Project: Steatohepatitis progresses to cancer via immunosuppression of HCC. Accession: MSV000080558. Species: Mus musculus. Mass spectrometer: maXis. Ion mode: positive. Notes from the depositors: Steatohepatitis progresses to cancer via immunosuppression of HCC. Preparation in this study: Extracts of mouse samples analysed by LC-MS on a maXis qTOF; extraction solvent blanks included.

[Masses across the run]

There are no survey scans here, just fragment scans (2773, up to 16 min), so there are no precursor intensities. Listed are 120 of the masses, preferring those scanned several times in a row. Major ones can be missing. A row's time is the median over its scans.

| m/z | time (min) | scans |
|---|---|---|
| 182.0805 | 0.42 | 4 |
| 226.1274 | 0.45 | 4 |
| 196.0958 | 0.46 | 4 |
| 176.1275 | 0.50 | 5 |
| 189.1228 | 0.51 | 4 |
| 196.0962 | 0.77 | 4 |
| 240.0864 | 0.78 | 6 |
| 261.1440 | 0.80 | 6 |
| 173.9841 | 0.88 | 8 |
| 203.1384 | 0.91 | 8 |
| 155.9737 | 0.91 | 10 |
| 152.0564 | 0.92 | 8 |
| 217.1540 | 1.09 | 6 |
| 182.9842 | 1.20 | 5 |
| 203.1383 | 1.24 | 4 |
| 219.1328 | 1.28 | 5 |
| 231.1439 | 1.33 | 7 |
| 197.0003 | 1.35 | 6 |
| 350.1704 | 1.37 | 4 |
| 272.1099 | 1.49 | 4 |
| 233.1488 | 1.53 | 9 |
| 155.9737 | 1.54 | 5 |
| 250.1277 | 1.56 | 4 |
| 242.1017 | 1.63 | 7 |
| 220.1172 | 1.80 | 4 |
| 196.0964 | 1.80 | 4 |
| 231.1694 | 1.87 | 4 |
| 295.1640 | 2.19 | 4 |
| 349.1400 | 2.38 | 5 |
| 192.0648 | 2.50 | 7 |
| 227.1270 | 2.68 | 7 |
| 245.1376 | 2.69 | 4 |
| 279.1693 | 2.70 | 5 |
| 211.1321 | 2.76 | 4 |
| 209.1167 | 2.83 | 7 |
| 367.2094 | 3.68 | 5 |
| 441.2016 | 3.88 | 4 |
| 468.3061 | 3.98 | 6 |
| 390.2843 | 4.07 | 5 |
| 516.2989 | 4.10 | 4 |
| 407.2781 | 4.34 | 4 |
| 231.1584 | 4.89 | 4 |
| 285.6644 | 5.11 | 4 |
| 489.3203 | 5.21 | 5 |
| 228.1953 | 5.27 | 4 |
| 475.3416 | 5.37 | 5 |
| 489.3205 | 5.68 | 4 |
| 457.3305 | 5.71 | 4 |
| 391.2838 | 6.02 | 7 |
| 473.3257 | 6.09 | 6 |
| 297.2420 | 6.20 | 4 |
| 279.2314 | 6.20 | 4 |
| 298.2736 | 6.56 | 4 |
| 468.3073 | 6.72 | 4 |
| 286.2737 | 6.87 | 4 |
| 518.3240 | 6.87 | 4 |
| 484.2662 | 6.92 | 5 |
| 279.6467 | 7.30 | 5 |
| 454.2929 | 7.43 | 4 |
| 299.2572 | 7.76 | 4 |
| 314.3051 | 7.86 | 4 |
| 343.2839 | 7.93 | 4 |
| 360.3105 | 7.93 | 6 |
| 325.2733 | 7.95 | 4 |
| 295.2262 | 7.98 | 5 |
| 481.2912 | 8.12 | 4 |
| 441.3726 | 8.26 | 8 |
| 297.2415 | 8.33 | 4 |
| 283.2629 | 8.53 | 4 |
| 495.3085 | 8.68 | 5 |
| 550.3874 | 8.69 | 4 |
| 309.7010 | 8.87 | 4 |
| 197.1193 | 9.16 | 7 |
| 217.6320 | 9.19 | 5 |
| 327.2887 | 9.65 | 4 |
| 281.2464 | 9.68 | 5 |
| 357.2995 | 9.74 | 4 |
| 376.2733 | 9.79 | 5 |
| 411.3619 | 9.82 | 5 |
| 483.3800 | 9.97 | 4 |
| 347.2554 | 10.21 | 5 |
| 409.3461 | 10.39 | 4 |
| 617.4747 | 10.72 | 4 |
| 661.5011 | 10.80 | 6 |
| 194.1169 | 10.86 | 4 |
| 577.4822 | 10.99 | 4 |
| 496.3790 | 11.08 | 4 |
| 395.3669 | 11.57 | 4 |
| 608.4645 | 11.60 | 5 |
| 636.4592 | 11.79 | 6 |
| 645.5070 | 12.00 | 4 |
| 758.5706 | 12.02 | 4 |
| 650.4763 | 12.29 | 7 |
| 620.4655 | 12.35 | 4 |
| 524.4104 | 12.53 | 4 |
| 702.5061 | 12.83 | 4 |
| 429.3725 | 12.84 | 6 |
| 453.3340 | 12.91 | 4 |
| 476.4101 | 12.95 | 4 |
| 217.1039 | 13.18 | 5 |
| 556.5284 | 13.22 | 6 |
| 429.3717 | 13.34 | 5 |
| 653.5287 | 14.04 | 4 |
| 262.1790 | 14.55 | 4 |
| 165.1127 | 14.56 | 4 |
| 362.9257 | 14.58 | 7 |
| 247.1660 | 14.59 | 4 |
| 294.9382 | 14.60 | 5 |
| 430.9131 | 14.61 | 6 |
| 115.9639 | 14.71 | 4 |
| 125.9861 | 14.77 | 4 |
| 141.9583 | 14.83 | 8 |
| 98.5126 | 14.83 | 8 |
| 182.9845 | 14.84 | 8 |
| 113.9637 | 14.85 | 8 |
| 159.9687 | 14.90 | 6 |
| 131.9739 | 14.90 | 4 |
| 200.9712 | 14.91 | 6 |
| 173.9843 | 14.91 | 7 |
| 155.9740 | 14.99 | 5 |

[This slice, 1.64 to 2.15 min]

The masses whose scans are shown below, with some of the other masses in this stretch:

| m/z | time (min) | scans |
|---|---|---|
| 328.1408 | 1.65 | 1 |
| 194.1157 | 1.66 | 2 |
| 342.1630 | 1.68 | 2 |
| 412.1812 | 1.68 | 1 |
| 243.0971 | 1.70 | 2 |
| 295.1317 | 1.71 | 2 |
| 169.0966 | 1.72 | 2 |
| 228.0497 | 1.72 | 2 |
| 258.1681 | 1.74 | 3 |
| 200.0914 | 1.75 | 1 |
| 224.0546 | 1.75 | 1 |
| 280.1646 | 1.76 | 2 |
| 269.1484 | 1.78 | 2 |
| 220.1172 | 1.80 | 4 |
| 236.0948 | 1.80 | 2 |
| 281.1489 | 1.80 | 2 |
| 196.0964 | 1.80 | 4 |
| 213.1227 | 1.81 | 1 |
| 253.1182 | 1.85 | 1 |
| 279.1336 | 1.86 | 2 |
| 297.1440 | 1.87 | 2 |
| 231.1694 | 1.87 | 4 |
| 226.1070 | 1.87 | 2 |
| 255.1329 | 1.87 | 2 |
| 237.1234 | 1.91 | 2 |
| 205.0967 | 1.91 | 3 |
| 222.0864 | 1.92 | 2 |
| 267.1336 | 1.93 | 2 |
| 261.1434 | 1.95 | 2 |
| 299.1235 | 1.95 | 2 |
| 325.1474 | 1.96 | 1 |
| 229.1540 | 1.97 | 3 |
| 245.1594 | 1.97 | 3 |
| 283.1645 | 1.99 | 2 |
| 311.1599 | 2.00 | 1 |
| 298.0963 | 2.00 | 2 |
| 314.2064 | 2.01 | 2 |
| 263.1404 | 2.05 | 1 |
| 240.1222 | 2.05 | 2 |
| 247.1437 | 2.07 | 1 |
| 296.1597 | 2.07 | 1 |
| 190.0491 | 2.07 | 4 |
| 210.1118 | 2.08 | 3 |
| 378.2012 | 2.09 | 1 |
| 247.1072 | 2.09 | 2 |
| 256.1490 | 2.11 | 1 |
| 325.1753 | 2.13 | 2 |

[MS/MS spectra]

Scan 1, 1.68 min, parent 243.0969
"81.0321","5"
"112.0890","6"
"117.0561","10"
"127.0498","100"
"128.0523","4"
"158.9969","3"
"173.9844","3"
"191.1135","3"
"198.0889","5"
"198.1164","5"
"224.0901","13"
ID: Ion C10H15N2O5+, likely [M+H]+ of C10H14N2O5; structure open.
Structure candidates for C10H14N2O5 [M+H]+, most likely first:
- Thymidine, Cc1cn(C2CC(O)C(CO)O2)c(=O)[nH]c1=O: 0.25
- Cc1cn(C2OCC(CO)C2O)c(=O)[nH]c1=O: 0.03
- 5-Methyl-3-deoxyuridine, Cc1cn(C2OC(CO)CC2O)c(=O)[nH]c1=O: 0.03
- something else: 0.69
Peak assignments:
- m/z 127.0498 C5H7N2O2+ (C5H8O3 lost)

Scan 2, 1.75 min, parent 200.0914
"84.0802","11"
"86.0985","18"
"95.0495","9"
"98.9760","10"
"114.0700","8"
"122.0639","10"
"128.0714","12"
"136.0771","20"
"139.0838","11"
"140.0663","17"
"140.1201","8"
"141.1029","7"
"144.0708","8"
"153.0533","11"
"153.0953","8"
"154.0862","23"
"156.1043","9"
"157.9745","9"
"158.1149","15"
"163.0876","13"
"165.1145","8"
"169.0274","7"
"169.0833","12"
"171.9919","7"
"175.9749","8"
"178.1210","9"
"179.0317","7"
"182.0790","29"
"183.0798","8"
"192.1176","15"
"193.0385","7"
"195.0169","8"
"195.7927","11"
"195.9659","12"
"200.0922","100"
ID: The ion is C9H14NO4+.

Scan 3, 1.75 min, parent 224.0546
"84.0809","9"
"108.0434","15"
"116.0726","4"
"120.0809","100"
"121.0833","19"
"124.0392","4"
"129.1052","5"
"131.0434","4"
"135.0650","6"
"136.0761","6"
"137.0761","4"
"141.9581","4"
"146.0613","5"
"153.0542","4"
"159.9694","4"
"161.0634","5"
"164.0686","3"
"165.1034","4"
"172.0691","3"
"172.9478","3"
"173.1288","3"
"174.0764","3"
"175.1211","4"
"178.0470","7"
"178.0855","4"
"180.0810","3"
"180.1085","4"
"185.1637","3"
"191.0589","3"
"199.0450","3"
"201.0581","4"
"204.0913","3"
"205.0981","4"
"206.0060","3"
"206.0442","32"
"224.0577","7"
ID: Best ion formula, uncertain: C10H10NO5+. This spectrum alone may not be enough to confirm it.
Peak assignments:
- m/z 108.0434 C6H6NO+ (C4H4O4 lost)
- m/z 136.0761 C8H10NO+ (C2O4 lost)
- m/z 153.0542 C8H9O3+ (C2HNO2 lost)
- m/z 206.0442 C10H8NO4+ (H2O lost)

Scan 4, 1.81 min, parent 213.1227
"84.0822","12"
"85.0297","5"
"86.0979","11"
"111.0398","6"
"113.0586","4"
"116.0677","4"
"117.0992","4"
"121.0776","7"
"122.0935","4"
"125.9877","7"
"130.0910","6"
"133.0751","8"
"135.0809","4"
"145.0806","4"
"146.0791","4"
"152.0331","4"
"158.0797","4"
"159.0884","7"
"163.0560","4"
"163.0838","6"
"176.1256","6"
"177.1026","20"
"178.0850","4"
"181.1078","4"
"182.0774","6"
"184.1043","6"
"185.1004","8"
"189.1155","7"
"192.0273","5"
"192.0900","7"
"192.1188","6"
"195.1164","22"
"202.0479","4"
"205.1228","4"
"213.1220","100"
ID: Best ion formula, uncertain: C10H17N2O3+.

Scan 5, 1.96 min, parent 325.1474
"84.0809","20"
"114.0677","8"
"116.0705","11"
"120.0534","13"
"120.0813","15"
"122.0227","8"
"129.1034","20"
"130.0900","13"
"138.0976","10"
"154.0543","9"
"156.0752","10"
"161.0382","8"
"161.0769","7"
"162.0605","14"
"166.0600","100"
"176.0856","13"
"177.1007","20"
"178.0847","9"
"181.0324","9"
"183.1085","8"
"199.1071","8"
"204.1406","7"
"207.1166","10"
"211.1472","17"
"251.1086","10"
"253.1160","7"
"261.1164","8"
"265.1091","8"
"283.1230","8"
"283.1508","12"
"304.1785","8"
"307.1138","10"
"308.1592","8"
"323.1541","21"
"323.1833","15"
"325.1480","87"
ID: By mass alone: 120.0813 C8H10N+, 116.0705 C5H10NO2+, 84.0809 C5H10N+.

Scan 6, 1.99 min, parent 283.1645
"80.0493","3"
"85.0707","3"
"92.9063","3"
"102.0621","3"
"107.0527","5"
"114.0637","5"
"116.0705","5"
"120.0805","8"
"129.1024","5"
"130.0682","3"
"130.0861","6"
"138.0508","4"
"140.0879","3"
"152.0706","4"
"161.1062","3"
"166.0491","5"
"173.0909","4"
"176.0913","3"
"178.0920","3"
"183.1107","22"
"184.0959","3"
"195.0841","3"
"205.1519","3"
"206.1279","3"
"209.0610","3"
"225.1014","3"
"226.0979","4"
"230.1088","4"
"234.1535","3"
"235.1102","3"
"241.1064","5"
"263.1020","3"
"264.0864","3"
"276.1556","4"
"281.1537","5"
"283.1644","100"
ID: Best ion formula, uncertain: C14H23N2O4+. This ion alone may not settle the call.

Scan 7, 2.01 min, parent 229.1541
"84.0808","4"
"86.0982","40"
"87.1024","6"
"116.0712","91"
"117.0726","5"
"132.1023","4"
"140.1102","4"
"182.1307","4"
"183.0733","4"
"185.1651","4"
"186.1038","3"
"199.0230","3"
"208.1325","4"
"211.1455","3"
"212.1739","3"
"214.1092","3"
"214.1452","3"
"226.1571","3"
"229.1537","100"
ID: Ion C11H21N2O3+, likely [M+H]+ of C11H20N2O3; structure open. A better scan would help confirm this.
Peak assignments:
- m/z 116.0712 C5H10NO2+ (C6H11NO lost)
- m/z 132.1023 C6H14NO2+ (C5H7NO lost)
- m/z 229.1537 C11H21N2O3+ (precursor)

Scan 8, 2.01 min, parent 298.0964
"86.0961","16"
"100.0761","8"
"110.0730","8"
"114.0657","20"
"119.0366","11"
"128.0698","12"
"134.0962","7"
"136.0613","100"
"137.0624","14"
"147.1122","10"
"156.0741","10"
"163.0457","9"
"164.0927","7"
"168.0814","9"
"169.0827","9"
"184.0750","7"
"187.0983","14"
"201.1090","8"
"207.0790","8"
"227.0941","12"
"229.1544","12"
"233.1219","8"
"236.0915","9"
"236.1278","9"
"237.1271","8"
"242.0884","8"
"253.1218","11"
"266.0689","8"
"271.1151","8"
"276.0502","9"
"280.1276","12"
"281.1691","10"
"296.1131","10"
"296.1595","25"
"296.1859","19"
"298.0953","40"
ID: Ion C11H16N5O3S+, likely [M+H]+ of C11H15N5O3S; structure open.
Structure candidates for C11H15N5O3S [M+H]+, most likely first:
- 5'-methylthioadenosine, CSCC1OC(n2cnc3c(N)ncnc32)C(O)C1O: 0.34
- CSC1C(O)C(CO)OC1n1cnc2c(N)ncnc21: 0.08
- something else: 0.58
Peak assignments:
- m/z 86.0961 C5H12N+
- m/z 100.0761 C5H10NO+ (C6H6N4O2S lost)
- m/z 114.0657 C4H8N3O+ (C7H8N2O2S lost)
- m/z 119.0366 C7H5NO+•
- m/z 128.0698 C6H10NO2+ (C5H6N4OS lost)
- m/z 134.0962 C9H12N+ (C2H4N4O3S lost)
- m/z 136.0613 C5H6N5+ (C6H10O3S lost)
- m/z 164.0927 C7H10N5+ (C4H6O3S lost)
- m/z 187.0983 C10H11N4+ (CH5NO3S lost)
- m/z 227.0941 C9H15N4OS+ (C2HNO2 lost)
- m/z 266.0689 C10H12N5O2S+ (CH4O lost)
- m/z 298.0953 C11H16N5O3S+ (precursor)

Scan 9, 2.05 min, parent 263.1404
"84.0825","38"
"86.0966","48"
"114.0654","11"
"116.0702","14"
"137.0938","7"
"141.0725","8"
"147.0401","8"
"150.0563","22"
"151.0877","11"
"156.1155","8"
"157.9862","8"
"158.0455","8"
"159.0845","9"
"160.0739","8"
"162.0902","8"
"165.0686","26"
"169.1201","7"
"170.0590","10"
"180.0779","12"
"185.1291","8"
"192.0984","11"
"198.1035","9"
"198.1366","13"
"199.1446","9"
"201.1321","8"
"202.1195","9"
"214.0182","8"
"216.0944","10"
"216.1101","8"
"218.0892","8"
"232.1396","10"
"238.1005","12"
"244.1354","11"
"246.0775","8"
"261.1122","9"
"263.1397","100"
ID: By mass alone: 116.0702 C5H10NO2+, 86.0966 C5H12N+.

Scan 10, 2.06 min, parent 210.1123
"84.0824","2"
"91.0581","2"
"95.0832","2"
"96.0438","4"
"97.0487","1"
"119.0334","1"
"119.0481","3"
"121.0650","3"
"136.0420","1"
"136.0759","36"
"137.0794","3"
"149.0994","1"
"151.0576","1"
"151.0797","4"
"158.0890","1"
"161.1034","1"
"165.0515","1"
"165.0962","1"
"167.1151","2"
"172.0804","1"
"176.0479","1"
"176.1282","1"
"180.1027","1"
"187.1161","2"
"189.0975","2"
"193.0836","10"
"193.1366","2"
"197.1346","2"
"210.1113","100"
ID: Likely Tyrosine ethyl ester, CCOC(=O)C(N)Cc1ccc(O)cc1 (C11H15NO3, [M+H]+). Likely class: Carboxylic acids and derivatives. A better scan would help confirm this.
Structure candidates for C11H15NO3 [M+H]+, most likely first:
- Tyrosine ethyl ester, CCOC(=O)C(N)Cc1ccc(O)cc1: 0.73
- something else: 0.27
Peak assignments:
- m/z 96.0438 C5H6NO+ (C6H10O2 lost)
- m/z 119.0481 C8H7O+ (C3H9NO2 lost)
- m/z 121.0650 C8H9O+ (C3H7NO2 lost)
- m/z 136.0759 C8H10NO+ tyrosine immonium
- m/z 210.1113 C11H16NO3+ (precursor)

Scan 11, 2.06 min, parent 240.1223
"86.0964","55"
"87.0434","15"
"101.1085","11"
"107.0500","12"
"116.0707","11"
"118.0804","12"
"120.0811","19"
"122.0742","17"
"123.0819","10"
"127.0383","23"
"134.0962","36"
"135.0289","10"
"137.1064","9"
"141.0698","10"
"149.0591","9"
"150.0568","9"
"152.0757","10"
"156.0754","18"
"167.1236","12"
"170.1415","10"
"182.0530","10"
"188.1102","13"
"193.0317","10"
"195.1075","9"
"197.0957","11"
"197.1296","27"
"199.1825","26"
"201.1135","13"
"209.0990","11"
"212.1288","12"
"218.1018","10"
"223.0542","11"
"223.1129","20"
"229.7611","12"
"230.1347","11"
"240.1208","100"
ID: Best ion formula, uncertain: C10H19NNaO4+. This ion alone may not settle the call.

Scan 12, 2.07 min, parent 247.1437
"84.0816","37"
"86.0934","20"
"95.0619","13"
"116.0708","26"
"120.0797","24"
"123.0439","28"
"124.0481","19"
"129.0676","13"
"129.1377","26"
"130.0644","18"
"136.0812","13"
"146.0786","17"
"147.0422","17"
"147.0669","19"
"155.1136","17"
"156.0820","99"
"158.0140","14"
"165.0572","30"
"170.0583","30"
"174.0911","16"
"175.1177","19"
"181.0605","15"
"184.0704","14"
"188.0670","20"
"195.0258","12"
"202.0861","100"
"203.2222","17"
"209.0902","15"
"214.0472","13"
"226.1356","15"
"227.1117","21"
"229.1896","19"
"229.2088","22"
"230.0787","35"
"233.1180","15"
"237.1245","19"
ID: Best ion formula, uncertain: C14H19N2O2+.

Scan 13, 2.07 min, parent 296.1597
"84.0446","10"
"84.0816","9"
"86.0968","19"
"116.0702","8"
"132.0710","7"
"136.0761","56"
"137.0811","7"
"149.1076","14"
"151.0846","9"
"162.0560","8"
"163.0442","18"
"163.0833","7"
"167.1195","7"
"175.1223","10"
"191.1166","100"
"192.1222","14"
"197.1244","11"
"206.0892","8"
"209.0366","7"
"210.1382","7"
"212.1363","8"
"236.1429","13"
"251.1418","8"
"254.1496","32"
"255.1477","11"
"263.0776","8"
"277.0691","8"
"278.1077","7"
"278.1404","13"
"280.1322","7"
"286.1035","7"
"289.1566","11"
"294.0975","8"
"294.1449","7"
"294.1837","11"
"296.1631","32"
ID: Ion C14H22N3O4+, likely [M+H]+ of C14H21N3O4; structure open.
Peak assignments:
- m/z 84.0446 C4H6NO+
- m/z 84.0816 C5H10N+
- m/z 86.0968 C5H12N+
- m/z 116.0702 C5H10NO2+ (C9H12N2O2 lost)
- m/z 136.0761 C8H10NO+ (C6H12N2O3 lost)
- m/z 149.1076 C9H13N2+ (C5H9NO4 lost)
- m/z 175.1223 C11H15N2+ (C3H7NO4 lost)
- m/z 191.1166 C11H15N2O+ (C3H7NO3 lost)
- m/z 254.1496 C12H20N3O3+ (C2H2O lost)
- m/z 255.1477 C13H21NO4+•
- m/z 296.1631 C14H22N3O4+ (precursor)

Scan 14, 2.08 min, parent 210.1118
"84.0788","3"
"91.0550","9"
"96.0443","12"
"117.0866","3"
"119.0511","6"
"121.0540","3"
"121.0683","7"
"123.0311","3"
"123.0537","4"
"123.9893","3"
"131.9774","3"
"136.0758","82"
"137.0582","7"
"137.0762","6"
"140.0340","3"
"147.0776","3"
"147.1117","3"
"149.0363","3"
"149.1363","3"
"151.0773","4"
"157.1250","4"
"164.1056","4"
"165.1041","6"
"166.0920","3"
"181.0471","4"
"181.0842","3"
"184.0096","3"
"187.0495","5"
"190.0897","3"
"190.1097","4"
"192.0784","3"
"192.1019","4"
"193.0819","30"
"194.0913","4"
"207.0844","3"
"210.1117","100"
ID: Likely Tyrosine ethyl ester, CCOC(=O)C(N)Cc1ccc(O)cc1 (C11H15NO3, [M+H]+). A better scan would help confirm this.
Structure candidates for C11H15NO3 [M+H]+, most likely first:
- Tyrosine ethyl ester, CCOC(=O)C(N)Cc1ccc(O)cc1: 0.73
- something else: 0.27
Peak assignments:
- m/z 91.0550 C7H7+ benzyl/tropylium
- m/z 96.0443 C5H6NO+ (C6H10O2 lost)
- m/z 136.0758 C8H10NO+ tyrosine immonium
- m/z 164.1056 C10H14NO+ (CH2O2 lost)
- m/z 192.1019 C11H14NO2+ (H2O lost)
- m/z 210.1117 C11H16NO3+ (precursor)

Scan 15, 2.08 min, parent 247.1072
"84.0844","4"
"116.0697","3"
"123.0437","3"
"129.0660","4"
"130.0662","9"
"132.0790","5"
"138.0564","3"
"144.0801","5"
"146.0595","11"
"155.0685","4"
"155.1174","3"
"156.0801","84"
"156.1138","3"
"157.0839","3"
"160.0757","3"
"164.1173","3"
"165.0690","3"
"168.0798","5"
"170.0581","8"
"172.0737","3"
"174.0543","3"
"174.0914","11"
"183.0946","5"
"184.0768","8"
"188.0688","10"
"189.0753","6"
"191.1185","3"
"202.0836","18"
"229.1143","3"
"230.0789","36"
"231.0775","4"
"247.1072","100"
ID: The ion is C13H15N2O3+. A better scan would help confirm this.
Peak assignments:
- m/z 129.0660 C5H9N2O2+ (C8H6O lost)
- m/z 144.0801 C10H10N+ (C3H5NO3 lost)
- m/z 146.0595 C9H8NO+ (C4H7NO2 lost)
- m/z 156.0801 C11H10N+ (C2H5NO3 lost)
- m/z 168.0798 C12H10N+ (CH5NO3 lost)
- m/z 174.0914 C11H12NO+ (C2H3NO2 lost)
- m/z 231.0775 C12H11N2O3+ (CH4 lost)
- m/z 247.1072 C13H15N2O3+ (precursor)

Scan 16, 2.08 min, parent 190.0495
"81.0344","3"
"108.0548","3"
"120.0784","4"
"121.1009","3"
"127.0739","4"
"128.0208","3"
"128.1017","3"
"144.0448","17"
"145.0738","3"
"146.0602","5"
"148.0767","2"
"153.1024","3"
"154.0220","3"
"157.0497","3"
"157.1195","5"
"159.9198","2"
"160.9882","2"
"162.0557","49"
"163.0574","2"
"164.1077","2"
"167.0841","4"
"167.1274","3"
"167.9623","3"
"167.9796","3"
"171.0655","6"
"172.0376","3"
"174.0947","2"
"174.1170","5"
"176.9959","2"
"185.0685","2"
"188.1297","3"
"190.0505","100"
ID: Ion C10H8NO3+, likely [M+H]+ of C10H7NO3; structure open.
Peak assignments:
- m/z 81.0344 C5H5O+ (C5H3NO2 lost)
- m/z 144.0448 C9H6NO+ (CH2O2 lost)
- m/z 146.0602 C9H8NO+ (CO2 lost)
- m/z 162.0557 C9H8NO2+ (CO lost)
- m/z 190.0505 C10H8NO3+ (precursor)

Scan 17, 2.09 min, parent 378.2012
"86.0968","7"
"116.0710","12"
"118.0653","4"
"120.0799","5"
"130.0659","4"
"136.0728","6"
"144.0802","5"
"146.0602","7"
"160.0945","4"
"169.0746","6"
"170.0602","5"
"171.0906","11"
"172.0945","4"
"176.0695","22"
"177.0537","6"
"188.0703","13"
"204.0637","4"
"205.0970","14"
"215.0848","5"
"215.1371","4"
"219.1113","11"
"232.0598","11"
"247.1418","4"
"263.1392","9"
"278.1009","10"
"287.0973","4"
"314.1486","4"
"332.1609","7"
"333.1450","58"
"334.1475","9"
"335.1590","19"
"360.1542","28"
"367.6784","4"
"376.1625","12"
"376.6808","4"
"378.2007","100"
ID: Ion C19H28N3O5+, likely [M+H]+ of C19H27N3O5; structure open. Likely class: Carboxylic acids and derivatives. A better scan would help confirm this.
Structure candidates for C19H27N3O5 [M+H]+, most likely first:
- Val-Tyr-Pro, CC(C)C(N)C(=O)NC(Cc1ccc(O)cc1)C(=O)N1CCCC1C(=O)O: 0.12
- Tyr-Val-Pro, CC(C)C(NC(=O)C(N)Cc1ccc(O)cc1)C(=O)N1CCCC1C(=O)O: 0.04
- something else: 0.84
Peak assignments:
- m/z 86.0968 C5H12N+
- m/z 116.0710 C5H10NO2+
- m/z 118.0653 C8H8N+
- m/z 120.0799 C8H10N+
- m/z 130.0659 C9H8N+
- m/z 144.0802 C10H10N+
- m/z 146.0602 C9H8NO+
- m/z 169.0746 C11H9N2+
- m/z 170.0602 C11H8NO+
- m/z 171.0906 C11H11N2+
- m/z 176.0695 C10H10NO2+
- m/z 177.0537 C10H9O3+
- m/z 188.0703 C11H10NO2+ (C8H18N2O3 lost)
- m/z 204.0637 C11H10NO3+ (C8H18N2O2 lost)
- m/z 205.0970 C11H13N2O2+ (C8H15NO3 lost)
- m/z 215.0848 C17H11+
- m/z 215.1371 C10H19N2O3+ (C9H9NO2 lost)
- m/z 219.1113 C12H15N2O2+ (C7H13NO3 lost)
- m/z 232.0598 C12H10NO4+ (C7H18N2O lost)
- m/z 263.1392 C14H19N2O3+ (C5H9NO2 lost)
- m/z 278.1009 C14H16NO5+ (C5H12N2 lost)
- m/z 314.1486 C17H20N3O3+
- m/z 332.1609 C17H22N3O4+ (C2H6O lost)
- m/z 333.1450 C17H21N2O5+ (C2H7N lost)
- m/z 335.1590 C17H23N2O5+ (C2H5N lost)
- m/z 378.2007 C19H28N3O5+ (precursor)

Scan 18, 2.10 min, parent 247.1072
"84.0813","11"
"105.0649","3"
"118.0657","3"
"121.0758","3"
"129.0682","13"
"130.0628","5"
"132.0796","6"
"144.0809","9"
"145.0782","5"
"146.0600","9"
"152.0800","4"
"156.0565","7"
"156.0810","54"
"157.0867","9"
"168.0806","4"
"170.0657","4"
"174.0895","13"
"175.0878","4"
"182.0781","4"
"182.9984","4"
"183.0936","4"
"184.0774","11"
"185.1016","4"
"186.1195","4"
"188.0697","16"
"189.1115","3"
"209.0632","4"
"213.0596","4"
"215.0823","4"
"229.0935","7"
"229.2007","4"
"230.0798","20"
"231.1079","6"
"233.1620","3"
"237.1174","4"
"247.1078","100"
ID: Tentatively O=C(O)C1Cc2c([nH]c3ccccc23)C(CO)N1 (C13H14N2O3, [M+H]+).
Structure candidates for C13H14N2O3 [M+H]+, most likely first:
- O=C(O)C1Cc2c([nH]c3ccccc23)C(CO)N1: 0.63
- N-Acetyltryptophan, CC(=O)NC(Cc1c[nH]c2ccccc12)C(=O)O: 0.04
- something else: 0.33
Peak assignments:
- m/z 84.0813 C5H10N+ (C8H5NO3 lost)
- m/z 105.0649 C3H9N2O2+ (C10H6O lost)
- m/z 118.0657 C8H8N+ (C5H7NO3 lost)
- m/z 121.0758 C7H9N2+ (C6H6O3 lost)
- m/z 132.0796 C9H10N+ (C4H5NO3 lost)
- m/z 144.0809 C10H10N+ (C3H5NO3 lost)
- m/z 146.0600 C9H8NO+ (C4H7NO2 lost)
- m/z 156.0565 C11H8O+•
- m/z 156.0810 C11H10N+ (C2H5NO3 lost)
- m/z 168.0806 C12H10N+ (CH5NO3 lost)
- m/z 188.0697 C11H10NO2+ (C2H5NO lost)
- m/z 215.0823 C12H11N2O2+ (CH4O lost)
- m/z 230.0798 C13H12NO3+ (NH3 lost)
- m/z 247.1078 C13H15N2O3+ (precursor)

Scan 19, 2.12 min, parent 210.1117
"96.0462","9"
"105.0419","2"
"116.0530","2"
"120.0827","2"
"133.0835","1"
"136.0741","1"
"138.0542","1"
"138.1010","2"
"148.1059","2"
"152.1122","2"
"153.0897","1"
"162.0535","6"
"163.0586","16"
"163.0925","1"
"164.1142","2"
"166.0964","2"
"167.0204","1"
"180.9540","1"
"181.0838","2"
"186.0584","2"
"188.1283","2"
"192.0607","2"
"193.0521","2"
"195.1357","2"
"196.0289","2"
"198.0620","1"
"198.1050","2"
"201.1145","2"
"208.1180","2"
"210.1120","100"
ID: The ion is C11H16NO3+. A better scan would help confirm this.

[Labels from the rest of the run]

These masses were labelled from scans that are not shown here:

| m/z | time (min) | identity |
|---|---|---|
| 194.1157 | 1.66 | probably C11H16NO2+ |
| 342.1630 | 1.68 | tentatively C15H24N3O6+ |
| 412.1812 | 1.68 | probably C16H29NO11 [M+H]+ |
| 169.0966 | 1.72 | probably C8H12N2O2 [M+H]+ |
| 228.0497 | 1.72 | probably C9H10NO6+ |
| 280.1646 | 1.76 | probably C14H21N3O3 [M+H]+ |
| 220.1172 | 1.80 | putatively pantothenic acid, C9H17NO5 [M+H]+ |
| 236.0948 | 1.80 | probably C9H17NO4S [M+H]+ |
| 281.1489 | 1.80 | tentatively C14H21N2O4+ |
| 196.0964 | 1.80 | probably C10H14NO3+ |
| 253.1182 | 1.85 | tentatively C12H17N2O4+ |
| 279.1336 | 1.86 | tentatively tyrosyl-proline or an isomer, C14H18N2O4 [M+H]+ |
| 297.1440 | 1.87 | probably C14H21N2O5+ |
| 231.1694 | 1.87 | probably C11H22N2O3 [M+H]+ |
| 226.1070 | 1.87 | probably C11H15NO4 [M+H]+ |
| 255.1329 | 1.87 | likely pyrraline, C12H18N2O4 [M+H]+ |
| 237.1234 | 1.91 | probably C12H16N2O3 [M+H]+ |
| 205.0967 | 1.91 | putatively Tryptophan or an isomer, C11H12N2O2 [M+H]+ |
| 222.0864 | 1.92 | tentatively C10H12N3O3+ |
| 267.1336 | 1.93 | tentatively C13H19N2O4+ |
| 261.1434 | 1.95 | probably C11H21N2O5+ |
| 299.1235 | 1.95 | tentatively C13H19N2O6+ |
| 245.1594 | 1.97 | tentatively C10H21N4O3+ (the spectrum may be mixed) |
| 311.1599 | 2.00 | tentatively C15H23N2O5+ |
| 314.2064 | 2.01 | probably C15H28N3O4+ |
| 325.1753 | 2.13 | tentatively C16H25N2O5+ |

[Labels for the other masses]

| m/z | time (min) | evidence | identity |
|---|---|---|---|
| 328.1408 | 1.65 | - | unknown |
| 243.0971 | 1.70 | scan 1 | probably C10H14N2O5 [M+H]+ |
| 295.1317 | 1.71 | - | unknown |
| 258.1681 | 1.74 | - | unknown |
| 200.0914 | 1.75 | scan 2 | probably C9H14NO4+ |
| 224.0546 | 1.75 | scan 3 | tentatively C10H10NO5+ |
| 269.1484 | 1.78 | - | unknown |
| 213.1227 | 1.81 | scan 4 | tentatively C10H17N2O3+ |
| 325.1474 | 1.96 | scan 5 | unknown |
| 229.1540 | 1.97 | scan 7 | probably C11H20N2O3 [M+H]+ |
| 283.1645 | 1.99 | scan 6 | tentatively C14H23N2O4+ |
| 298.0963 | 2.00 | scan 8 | probably C11H15N5O3S [M+H]+ |
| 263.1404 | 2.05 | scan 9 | unknown |
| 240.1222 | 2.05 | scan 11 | tentatively C10H19NNaO4+ |
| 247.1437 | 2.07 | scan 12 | tentatively C14H19N2O2+ |
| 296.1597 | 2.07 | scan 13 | probably C14H21N3O4 [M+H]+ |
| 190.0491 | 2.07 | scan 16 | probably C10H7NO3 [M+H]+ |
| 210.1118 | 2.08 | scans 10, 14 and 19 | likely Tyrosine ethyl ester, C11H15NO3 [M+H]+ |
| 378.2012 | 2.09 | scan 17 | probably C19H27N3O5 [M+H]+ |
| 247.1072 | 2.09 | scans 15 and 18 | tentatively O=C(O)C1Cc2c([nH]c3ccccc23)C(CO)N1, C13H14N2O3 [M+H]+ |
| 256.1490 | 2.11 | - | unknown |